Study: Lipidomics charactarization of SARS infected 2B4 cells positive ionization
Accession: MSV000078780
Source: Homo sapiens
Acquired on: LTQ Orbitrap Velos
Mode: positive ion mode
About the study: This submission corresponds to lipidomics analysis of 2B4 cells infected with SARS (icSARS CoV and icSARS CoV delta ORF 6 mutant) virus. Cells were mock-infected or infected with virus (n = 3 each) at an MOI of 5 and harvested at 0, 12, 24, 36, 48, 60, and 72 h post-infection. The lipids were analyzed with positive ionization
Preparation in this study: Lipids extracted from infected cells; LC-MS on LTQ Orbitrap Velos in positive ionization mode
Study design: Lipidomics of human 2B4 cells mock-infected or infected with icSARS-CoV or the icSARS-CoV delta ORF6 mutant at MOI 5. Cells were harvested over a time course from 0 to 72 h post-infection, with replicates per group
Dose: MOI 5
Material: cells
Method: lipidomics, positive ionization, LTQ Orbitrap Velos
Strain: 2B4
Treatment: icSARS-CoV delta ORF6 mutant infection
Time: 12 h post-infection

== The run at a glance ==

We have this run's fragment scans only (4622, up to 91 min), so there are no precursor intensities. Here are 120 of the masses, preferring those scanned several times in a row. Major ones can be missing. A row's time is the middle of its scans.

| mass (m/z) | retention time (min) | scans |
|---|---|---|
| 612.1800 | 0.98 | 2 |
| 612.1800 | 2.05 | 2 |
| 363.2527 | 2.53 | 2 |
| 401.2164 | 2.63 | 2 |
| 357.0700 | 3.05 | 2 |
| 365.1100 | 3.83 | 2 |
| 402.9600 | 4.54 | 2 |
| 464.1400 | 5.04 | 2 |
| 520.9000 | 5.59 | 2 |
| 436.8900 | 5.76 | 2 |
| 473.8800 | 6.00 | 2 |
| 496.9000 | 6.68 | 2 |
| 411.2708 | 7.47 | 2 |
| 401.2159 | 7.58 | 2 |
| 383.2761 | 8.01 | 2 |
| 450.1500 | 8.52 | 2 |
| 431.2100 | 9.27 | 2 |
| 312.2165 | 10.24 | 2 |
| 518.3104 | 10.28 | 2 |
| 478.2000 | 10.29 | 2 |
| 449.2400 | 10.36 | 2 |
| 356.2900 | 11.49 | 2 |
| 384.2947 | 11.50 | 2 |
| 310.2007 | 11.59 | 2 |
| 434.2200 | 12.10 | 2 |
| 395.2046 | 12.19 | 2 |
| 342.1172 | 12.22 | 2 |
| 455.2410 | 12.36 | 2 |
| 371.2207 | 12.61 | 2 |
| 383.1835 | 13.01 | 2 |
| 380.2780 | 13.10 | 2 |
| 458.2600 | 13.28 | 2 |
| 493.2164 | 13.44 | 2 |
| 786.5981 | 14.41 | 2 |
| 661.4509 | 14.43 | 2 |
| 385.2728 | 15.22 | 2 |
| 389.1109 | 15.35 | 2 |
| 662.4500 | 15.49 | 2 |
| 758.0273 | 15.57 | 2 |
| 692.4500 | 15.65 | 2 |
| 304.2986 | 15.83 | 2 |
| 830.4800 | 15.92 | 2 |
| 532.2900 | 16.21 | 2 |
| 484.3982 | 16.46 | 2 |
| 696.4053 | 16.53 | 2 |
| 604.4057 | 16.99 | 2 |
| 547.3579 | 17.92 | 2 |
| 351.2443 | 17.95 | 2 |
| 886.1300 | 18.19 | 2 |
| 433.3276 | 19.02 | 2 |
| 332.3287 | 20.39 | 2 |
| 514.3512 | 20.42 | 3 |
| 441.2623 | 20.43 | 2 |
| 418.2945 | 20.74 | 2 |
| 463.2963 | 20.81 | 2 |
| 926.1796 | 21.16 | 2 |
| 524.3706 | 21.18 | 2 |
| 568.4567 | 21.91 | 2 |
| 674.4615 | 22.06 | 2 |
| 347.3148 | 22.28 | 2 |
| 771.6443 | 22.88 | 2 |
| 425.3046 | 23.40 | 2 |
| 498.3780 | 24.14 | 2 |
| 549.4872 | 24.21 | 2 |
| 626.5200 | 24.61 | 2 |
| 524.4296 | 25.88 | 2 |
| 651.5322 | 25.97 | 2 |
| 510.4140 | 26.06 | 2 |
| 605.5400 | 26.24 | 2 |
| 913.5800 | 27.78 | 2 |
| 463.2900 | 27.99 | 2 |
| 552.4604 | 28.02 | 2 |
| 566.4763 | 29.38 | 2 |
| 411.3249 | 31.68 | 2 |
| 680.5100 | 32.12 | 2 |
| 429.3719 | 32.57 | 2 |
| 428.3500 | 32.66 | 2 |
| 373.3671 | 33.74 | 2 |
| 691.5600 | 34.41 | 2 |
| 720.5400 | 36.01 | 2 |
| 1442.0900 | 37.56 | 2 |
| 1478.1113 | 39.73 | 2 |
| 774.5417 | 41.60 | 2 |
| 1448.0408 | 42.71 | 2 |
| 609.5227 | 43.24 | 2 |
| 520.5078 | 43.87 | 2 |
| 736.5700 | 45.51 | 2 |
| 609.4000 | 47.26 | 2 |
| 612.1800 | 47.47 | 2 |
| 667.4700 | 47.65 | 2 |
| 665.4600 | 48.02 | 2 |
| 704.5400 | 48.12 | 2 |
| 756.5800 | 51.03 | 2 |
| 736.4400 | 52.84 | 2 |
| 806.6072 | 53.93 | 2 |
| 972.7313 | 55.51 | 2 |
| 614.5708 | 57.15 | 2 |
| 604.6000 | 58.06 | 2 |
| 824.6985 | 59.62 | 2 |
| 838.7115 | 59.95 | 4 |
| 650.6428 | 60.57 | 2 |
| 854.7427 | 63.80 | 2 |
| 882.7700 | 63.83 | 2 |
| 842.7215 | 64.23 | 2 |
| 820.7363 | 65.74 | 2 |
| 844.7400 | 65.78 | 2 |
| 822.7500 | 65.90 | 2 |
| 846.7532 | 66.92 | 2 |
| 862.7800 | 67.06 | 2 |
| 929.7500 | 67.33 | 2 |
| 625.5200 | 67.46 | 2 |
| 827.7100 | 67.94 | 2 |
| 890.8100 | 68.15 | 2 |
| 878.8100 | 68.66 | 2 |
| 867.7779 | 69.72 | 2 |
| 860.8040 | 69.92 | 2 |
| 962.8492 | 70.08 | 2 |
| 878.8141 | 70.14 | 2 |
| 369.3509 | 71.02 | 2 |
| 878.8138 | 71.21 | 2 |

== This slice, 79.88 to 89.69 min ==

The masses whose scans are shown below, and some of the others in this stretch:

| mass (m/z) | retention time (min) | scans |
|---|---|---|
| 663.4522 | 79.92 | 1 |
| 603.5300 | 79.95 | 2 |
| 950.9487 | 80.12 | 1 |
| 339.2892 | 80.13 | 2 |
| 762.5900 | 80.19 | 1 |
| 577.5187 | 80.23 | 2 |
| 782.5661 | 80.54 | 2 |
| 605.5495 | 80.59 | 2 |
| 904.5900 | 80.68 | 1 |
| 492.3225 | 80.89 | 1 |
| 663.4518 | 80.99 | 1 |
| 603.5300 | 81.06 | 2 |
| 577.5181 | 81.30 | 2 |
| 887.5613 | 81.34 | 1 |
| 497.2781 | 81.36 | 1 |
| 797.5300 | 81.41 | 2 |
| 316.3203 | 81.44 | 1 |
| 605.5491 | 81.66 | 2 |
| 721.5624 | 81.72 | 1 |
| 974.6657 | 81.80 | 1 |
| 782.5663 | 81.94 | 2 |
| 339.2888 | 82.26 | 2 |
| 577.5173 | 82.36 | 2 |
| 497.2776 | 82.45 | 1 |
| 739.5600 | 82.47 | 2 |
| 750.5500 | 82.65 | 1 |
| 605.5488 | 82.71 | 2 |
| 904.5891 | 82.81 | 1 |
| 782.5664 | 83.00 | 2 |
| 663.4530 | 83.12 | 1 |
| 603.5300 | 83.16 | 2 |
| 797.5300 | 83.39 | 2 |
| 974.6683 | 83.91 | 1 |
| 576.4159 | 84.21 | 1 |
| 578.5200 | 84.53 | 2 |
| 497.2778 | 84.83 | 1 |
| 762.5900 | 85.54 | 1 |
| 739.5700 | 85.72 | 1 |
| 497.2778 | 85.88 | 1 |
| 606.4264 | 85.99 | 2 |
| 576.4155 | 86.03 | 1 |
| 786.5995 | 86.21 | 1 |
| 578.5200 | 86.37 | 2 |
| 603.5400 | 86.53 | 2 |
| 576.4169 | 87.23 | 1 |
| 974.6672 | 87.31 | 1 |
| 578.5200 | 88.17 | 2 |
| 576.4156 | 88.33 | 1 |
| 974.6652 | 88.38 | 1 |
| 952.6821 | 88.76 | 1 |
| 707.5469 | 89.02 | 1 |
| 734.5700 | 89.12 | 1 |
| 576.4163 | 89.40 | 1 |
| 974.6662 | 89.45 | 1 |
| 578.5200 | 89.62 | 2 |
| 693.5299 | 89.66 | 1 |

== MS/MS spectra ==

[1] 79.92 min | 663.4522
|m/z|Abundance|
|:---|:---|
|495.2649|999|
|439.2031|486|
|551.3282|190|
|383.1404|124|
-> Likely Tris(2,4-di-tert-butylphenyl)phosphate, CC(C)(C)c1ccc(OP(=O)(Oc2ccc(C(C)(C)C)cc2C(C)(C)C)Oc2ccc(C(C)(C)C)cc2C(C)(C)C)c(C(C)(C)C)c1 or a close isomer (C42H63O4P, [M+H]+). (p = 0.83). Class: Organic phosphoric acids and derivatives.
Candidates for C42H63O4P [M+H]+, with the chance of each:
Tris(2,4-di-tert-butylphenyl)phosphate, CC(C)(C)c1ccc(OP(=O)(Oc2ccc(C(C)(C)C)cc2C(C)(C)C)Oc2ccc(C(C)(C)C)cc2C(C)(C)C)c(C(C)(C)C)c1, p=43%
tris(3,5-ditert-butylphenyl) phosphate, CC(C)(C)c1cc(OP(=O)(Oc2cc(C(C)(C)C)cc(C(C)(C)C)c2)Oc2cc(C(C)(C)C)cc(C(C)(C)C)c2)cc(C(C)(C)C)c1, p=3%
none of these, p=54%
Fragment ions:
551.3282 = C34H48O4P+ (C8H16 lost)
495.2649 = C30H40O4P+ (C12H24 lost)
439.2031 = C26H32O4P+
383.1404 = C22H24O4P+

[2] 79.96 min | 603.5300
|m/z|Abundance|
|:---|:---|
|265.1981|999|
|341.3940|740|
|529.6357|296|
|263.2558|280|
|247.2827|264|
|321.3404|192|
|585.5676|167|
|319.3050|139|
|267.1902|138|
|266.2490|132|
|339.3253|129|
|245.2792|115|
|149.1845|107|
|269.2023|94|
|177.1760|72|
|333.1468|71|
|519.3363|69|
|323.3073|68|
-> The ion is C39H71O4+. A better scan would help confirm this. Much of the strong signal is not assigned to this ion.

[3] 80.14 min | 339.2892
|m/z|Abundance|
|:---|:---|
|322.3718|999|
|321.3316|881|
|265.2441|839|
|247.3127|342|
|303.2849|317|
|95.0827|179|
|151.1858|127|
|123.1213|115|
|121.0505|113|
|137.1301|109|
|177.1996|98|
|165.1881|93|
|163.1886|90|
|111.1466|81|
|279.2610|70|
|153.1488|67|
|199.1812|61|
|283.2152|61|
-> The ion is C21H39O3+. A better scan would help confirm this. Much of the strong signal is not assigned to this ion.

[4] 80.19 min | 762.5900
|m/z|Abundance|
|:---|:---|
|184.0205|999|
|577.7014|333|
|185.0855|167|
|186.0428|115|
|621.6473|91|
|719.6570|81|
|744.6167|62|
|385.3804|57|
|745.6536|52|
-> Ion formula probably C44H81N3O5P+. Another ion of the same compound would help confirm this. Much of the strong signal is not assigned to this ion.

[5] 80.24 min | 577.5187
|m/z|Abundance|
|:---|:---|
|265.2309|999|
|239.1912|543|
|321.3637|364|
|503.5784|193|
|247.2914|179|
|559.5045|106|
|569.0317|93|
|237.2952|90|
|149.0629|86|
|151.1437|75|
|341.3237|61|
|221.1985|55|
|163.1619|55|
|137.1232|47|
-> The ion is C37H69O4+. A better scan would help confirm this. Much of the strong signal is not assigned to this ion.

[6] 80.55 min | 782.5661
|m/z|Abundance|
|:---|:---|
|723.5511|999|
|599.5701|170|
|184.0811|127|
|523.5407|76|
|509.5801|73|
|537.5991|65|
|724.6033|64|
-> Tentatively the lipid PC 34:1 (C42H82NO8P, [M+Na]+). A better scan would help confirm this. (p = 0.51)

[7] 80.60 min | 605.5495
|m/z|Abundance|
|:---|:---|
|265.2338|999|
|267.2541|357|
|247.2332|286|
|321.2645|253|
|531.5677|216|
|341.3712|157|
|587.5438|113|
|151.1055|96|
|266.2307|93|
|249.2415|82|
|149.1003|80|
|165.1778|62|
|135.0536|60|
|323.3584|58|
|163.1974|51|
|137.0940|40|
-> The ion is C39H73O4+. A better scan would help confirm this. Much of the strong signal is not assigned to this ion.

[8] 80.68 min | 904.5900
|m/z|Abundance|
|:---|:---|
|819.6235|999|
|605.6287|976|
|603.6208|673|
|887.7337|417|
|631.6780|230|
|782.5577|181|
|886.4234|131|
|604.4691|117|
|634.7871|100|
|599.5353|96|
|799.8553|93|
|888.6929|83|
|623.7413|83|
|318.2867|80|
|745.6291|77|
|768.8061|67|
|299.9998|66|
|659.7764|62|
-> Ion formula probably C47H87NO13P+. A better scan would help confirm this.

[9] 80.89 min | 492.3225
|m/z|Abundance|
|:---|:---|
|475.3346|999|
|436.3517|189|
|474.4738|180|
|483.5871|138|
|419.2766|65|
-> Ion formula probably C28H47NO4P+. Another ion of the same compound would help confirm this. Much of the strong signal is not assigned to this ion.

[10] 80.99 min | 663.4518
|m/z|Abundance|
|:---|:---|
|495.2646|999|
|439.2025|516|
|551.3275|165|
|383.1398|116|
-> Likely Tris(2,4-di-tert-butylphenyl)phosphate, CC(C)(C)c1ccc(OP(=O)(Oc2ccc(C(C)(C)C)cc2C(C)(C)C)Oc2ccc(C(C)(C)C)cc2C(C)(C)C)c(C(C)(C)C)c1 or a close isomer (C42H63O4P, [M+H]+). (p = 0.83). Class: Organic phosphoric acids and derivatives.
Candidates for C42H63O4P [M+H]+, with the chance of each:
Tris(2,4-di-tert-butylphenyl)phosphate, CC(C)(C)c1ccc(OP(=O)(Oc2ccc(C(C)(C)C)cc2C(C)(C)C)Oc2ccc(C(C)(C)C)cc2C(C)(C)C)c(C(C)(C)C)c1, p=43%
tris(3,5-ditert-butylphenyl) phosphate, CC(C)(C)c1cc(OP(=O)(Oc2cc(C(C)(C)C)cc(C(C)(C)C)c2)Oc2cc(C(C)(C)C)cc(C(C)(C)C)c2)cc(C(C)(C)C)c1, p=3%
none of these, p=54%
Fragment ions:
551.3275 = C34H48O4P+ (C8H16 lost)
495.2646 = C30H40O4P+ (C12H24 lost)
439.2025 = C26H32O4P+
383.1398 = C22H24O4P+

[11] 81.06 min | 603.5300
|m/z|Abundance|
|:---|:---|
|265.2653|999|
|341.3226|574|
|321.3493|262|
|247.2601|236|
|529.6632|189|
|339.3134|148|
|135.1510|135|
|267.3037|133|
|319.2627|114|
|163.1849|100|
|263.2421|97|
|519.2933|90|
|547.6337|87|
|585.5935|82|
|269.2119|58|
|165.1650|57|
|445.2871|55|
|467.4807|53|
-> Ion formula probably C39H71O4+. A better scan would help confirm this.

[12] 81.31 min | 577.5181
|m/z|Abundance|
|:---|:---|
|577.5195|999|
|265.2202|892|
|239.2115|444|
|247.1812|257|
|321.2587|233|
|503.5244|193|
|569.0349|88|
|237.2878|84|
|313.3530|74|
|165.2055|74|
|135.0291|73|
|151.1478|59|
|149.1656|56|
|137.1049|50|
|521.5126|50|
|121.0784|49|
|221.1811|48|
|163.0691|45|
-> The ion is C37H69O4+. A better scan would help confirm this. Much of the strong signal is not assigned to this ion.

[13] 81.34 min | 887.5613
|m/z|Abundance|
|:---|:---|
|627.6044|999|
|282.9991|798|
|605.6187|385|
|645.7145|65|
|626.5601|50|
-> Tentatively the lipid PI 36:1 (C45H85O13P, [M+Na]+). A better scan would help confirm this. (p = 0.69)

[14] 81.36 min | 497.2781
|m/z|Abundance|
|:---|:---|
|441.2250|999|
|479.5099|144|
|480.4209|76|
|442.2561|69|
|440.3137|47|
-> The ion is C28H43NaO4P+. Another ion of the same compound would help confirm this. Much of the strong signal is not assigned to this ion.

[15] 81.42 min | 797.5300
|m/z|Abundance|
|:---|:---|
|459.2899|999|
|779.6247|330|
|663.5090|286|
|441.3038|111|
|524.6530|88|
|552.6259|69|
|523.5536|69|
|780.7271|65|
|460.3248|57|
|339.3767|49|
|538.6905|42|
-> Ion formula probably C42H79NaO10P+. A better scan would help confirm this.

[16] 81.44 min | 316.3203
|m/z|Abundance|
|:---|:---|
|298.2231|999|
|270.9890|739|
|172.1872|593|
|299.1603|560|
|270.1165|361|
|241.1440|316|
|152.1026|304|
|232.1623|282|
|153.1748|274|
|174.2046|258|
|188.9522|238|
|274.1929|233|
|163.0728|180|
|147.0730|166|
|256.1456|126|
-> Ion formula probably C19H42NO2+. Much of the strong signal is not assigned to this ion.

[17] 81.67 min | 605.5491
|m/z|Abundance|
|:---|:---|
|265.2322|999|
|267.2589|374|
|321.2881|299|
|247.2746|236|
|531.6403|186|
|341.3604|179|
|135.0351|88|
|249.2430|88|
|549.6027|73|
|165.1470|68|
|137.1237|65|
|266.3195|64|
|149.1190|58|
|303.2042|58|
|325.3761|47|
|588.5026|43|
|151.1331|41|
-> The ion is C39H73O4+. A better scan would help confirm this. Much of the strong signal is not assigned to this ion.

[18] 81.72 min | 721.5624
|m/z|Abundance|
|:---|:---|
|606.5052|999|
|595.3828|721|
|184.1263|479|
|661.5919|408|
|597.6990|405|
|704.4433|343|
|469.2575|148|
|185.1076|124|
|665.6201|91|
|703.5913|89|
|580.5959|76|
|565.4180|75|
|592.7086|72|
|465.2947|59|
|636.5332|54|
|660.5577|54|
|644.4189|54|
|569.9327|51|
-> Ion formula probably C42H78N2O5P+. A better scan would help confirm this.

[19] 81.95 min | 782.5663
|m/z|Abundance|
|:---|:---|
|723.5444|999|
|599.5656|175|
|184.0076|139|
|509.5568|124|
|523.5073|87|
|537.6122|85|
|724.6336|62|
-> Ion formula probably C44H81NO8P+. Much of the strong signal is not assigned to this ion.

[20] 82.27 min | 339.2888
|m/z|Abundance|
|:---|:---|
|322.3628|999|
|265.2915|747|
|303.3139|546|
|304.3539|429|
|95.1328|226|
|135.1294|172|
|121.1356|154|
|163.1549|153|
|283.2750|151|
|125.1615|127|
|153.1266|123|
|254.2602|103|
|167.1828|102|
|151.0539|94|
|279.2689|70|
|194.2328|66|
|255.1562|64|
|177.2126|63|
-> Ion formula probably C21H39O3+. A better scan would help confirm this. Much of the strong signal is not assigned to this ion.

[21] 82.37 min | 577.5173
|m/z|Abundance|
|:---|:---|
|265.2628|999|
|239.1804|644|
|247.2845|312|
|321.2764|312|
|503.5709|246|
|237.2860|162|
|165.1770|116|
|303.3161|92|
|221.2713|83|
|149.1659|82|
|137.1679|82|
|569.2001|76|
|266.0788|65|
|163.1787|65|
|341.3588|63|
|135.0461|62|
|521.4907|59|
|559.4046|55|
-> The ion is C37H69O4+. A better scan would help confirm this.

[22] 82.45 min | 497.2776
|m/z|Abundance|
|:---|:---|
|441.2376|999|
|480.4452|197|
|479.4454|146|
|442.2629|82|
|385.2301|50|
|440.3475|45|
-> The ion is C28H43NaO4P+. Another ion of the same compound would help confirm this. Much of the strong signal is not assigned to this ion.

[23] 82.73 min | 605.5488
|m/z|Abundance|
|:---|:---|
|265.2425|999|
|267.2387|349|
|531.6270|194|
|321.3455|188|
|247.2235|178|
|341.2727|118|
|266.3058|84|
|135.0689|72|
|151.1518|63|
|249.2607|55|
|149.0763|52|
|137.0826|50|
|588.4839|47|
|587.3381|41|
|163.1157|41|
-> Ion formula probably C39H73O4+. A better scan would help confirm this. Much of the strong signal is not assigned to this ion.

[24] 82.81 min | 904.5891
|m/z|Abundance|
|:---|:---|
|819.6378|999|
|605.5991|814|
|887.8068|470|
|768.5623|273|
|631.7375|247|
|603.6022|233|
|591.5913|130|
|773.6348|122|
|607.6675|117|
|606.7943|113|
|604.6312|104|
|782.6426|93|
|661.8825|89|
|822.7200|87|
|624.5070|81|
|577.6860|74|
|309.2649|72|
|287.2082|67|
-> Ion formula probably C47H87NO13P+. Much of the strong signal is not assigned to this ion.

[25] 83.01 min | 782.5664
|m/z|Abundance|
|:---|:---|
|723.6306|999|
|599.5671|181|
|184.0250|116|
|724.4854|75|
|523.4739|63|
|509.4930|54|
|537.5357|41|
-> The ion is C42H82NNaO8P+. A better scan would help confirm this. Much of the strong signal is not assigned to this ion.

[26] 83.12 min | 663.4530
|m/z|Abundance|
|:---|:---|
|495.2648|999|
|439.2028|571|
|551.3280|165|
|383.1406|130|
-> Likely Tris(2,4-di-tert-butylphenyl)phosphate, CC(C)(C)c1ccc(OP(=O)(Oc2ccc(C(C)(C)C)cc2C(C)(C)C)Oc2ccc(C(C)(C)C)cc2C(C)(C)C)c(C(C)(C)C)c1 or a close isomer (C42H63O4P, [M+H]+). (p = 0.83). Class: Organic phosphoric acids and derivatives.
Candidates for C42H63O4P [M+H]+, with the chance of each:
Tris(2,4-di-tert-butylphenyl)phosphate, CC(C)(C)c1ccc(OP(=O)(Oc2ccc(C(C)(C)C)cc2C(C)(C)C)Oc2ccc(C(C)(C)C)cc2C(C)(C)C)c(C(C)(C)C)c1, p=43%
tris(3,5-ditert-butylphenyl) phosphate, CC(C)(C)c1cc(OP(=O)(Oc2cc(C(C)(C)C)cc(C(C)(C)C)c2)Oc2cc(C(C)(C)C)cc(C(C)(C)C)c2)cc(C(C)(C)C)c1, p=3%
none of these, p=54%
Fragment ions:
551.3280 = C34H48O4P+ (C8H16 lost)
495.2648 = C30H40O4P+ (C12H24 lost)
439.2028 = C26H32O4P+
383.1406 = C22H24O4P+

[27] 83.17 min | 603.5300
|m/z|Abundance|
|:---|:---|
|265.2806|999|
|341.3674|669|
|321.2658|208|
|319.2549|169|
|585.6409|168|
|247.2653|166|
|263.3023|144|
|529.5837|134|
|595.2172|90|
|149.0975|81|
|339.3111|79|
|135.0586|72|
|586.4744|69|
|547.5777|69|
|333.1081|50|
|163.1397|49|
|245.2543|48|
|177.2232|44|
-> The ion is C39H71O4+. A better scan would help confirm this. Much of the strong signal is not assigned to this ion.

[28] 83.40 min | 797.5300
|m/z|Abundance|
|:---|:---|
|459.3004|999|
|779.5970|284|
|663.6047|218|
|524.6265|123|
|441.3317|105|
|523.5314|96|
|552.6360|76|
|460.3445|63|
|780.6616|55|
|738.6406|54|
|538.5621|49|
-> C42H79NaO10P+; most likely C42H79O10P as [M+Na]+. No structure assigned. (p = 0.74). Class: Glycerophospholipids. A better scan would help confirm this.
Fragment ions:
459.3004 = C26H45NaO3P+

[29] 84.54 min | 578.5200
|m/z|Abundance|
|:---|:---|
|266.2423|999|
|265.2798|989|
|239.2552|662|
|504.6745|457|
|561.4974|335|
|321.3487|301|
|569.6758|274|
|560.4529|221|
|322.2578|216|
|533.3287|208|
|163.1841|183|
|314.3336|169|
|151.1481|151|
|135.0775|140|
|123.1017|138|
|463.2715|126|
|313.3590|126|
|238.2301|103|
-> Fragments with one fitting formula: 151.1481 C11H19+.

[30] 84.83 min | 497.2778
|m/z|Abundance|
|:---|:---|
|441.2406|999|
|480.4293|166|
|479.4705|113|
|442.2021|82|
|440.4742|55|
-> The ion is C28H43NaO4P+. Another ion of the same compound would help confirm this. Much of the strong signal is not assigned to this ion.

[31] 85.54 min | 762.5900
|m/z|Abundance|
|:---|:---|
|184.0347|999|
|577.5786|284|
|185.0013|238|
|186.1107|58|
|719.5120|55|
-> Ion formula probably C44H81N3O5P+. Another ion of the same compound would help confirm this.

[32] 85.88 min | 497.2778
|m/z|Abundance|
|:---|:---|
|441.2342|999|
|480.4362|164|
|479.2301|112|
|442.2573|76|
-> The ion is C28H43NaO4P+. Another ion of the same compound would help confirm this.

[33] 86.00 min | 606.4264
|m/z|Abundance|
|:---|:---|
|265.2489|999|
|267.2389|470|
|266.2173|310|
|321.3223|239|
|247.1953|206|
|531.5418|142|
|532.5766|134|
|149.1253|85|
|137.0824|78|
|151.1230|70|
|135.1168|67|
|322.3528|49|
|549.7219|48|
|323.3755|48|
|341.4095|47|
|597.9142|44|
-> Fragments with one fitting formula: 151.1230 C9H15N2+, 135.1168 C10H15+.

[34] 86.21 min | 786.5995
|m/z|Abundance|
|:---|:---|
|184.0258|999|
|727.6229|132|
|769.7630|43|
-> Ion formula probably C44H85NO8P+.

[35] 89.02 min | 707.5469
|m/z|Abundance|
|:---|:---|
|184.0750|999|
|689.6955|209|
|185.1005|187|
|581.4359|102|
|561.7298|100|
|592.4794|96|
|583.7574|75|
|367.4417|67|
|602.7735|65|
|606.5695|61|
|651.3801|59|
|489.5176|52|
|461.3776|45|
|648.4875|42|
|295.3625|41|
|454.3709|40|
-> Tentatively the lipid SM 36:4;O2 (C41H77N2O6P, [M+H-H2O]+). (p = 0.58).
Fragment ions:
184.0750 = C12H10NO+

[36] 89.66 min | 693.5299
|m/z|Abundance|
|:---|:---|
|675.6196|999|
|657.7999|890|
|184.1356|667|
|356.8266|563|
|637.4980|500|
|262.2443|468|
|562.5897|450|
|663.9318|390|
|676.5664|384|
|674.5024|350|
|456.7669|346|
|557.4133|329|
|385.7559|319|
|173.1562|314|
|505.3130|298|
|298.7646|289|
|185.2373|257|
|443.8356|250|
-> Likely inorganic or metal-containing ion. (p = 0.65)

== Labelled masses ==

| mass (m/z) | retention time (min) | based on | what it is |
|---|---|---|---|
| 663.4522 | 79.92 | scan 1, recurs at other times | likely Tris(2,4-di-tert-butylphenyl)phosphate or an isomer, C42H63O4P [M+H]+, usually a lab contaminant (perhaps background, or a peak's tail) |
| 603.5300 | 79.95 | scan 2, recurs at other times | probably C39H71O4+ (the spectrum may be mixed) (perhaps background, or a peak's tail) |
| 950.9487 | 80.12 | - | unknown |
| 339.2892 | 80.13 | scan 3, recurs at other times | probably C21H39O3+ (the spectrum may be mixed) (perhaps background, or a peak's tail) |
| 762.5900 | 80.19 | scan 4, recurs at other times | tentatively C44H81N3O5P+ (the spectrum may be mixed) (perhaps background, or a peak's tail) |
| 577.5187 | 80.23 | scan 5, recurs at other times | probably C37H69O4+ (the spectrum may be mixed) (perhaps background, or a peak's tail) |
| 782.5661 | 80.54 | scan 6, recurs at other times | tentatively PC 34:1, C42H82NO8P [M+Na]+ (perhaps background, or a peak's tail) |
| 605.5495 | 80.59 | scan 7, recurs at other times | probably C39H73O4+ (the spectrum may be mixed) (perhaps background, or a peak's tail) |
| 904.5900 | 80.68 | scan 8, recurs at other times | tentatively C47H87NO13P+ (perhaps background, or a peak's tail) |
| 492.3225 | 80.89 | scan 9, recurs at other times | tentatively C28H47NO4P+ (the spectrum may be mixed) (perhaps background, or a peak's tail) |
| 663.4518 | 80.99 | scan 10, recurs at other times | likely Tris(2,4-di-tert-butylphenyl)phosphate or an isomer, C42H63O4P [M+H]+, usually a lab contaminant (perhaps background, or a peak's tail) |
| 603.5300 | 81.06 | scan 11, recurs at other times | tentatively C39H71O4+ (perhaps background, or a peak's tail) |
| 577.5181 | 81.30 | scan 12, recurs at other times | probably C37H69O4+ (the spectrum may be mixed) (perhaps background, or a peak's tail) |
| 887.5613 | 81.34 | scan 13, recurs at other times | tentatively PI 36:1, C45H85O13P [M+Na]+ (perhaps background, or a peak's tail) |
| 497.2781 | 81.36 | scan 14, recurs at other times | probably C28H43NaO4P+ (the spectrum may be mixed) (perhaps background, or a peak's tail) |
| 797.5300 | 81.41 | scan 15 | tentatively C42H79NaO10P+ |
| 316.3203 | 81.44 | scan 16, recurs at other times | tentatively C19H42NO2+ (the spectrum may be mixed) (perhaps background, or a peak's tail) |
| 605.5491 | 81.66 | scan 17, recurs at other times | probably C39H73O4+ (the spectrum may be mixed) (perhaps background, or a peak's tail) |
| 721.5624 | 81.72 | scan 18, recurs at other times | tentatively C42H78N2O5P+ (perhaps background, or a peak's tail) |
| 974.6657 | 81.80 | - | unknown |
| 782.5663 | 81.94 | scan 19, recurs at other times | tentatively C44H81NO8P+ (the spectrum may be mixed) (perhaps background, or a peak's tail) |
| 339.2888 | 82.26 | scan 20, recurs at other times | tentatively C21H39O3+ (the spectrum may be mixed) (perhaps background, or a peak's tail) |
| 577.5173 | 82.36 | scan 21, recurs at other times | probably C37H69O4+ (perhaps background, or a peak's tail) |
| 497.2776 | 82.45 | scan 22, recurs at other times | probably C28H43NaO4P+ (the spectrum may be mixed) (perhaps background, or a peak's tail) |
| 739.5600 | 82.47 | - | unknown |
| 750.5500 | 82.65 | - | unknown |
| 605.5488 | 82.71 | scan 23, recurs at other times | tentatively C39H73O4+ (the spectrum may be mixed) (perhaps background, or a peak's tail) |
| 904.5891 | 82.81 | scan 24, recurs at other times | tentatively C47H87NO13P+ (the spectrum may be mixed) (perhaps background, or a peak's tail) |
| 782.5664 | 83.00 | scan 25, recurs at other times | probably C42H82NNaO8P+ (the spectrum may be mixed) (perhaps background, or a peak's tail) |
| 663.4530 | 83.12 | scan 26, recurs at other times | likely Tris(2,4-di-tert-butylphenyl)phosphate or an isomer, C42H63O4P [M+H]+, usually a lab contaminant (perhaps background, or a peak's tail) |
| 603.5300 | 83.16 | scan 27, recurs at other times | probably C39H71O4+ (the spectrum may be mixed) (perhaps background, or a peak's tail) |
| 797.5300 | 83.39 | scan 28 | probably C42H79O10P [M+Na]+ |
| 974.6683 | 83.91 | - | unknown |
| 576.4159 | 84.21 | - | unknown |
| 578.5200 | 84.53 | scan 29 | unknown |
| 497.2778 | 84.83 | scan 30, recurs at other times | probably C28H43NaO4P+ (the spectrum may be mixed) (perhaps background, or a peak's tail) |
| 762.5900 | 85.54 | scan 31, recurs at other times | tentatively C44H81N3O5P+ (perhaps background, or a peak's tail) |
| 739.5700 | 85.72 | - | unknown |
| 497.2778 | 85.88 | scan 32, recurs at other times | probably C28H43NaO4P+ (perhaps background, or a peak's tail) |
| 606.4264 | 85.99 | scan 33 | unknown |
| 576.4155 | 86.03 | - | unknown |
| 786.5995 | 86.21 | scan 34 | tentatively C44H85NO8P+ |
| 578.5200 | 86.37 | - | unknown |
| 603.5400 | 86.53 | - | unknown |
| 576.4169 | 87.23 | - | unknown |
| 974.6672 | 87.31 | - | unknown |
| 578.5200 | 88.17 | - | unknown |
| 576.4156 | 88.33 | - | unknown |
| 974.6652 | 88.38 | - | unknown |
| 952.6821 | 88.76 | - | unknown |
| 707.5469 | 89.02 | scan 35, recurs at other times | tentatively SM 36:4;O2, C41H77N2O6P [M+H-H2O]+ (perhaps background, or a peak's tail) |
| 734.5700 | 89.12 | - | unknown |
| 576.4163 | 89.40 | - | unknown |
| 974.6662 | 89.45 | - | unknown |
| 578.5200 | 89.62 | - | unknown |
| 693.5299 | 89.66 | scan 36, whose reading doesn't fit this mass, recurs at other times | unknown (perhaps background, or a peak's tail) |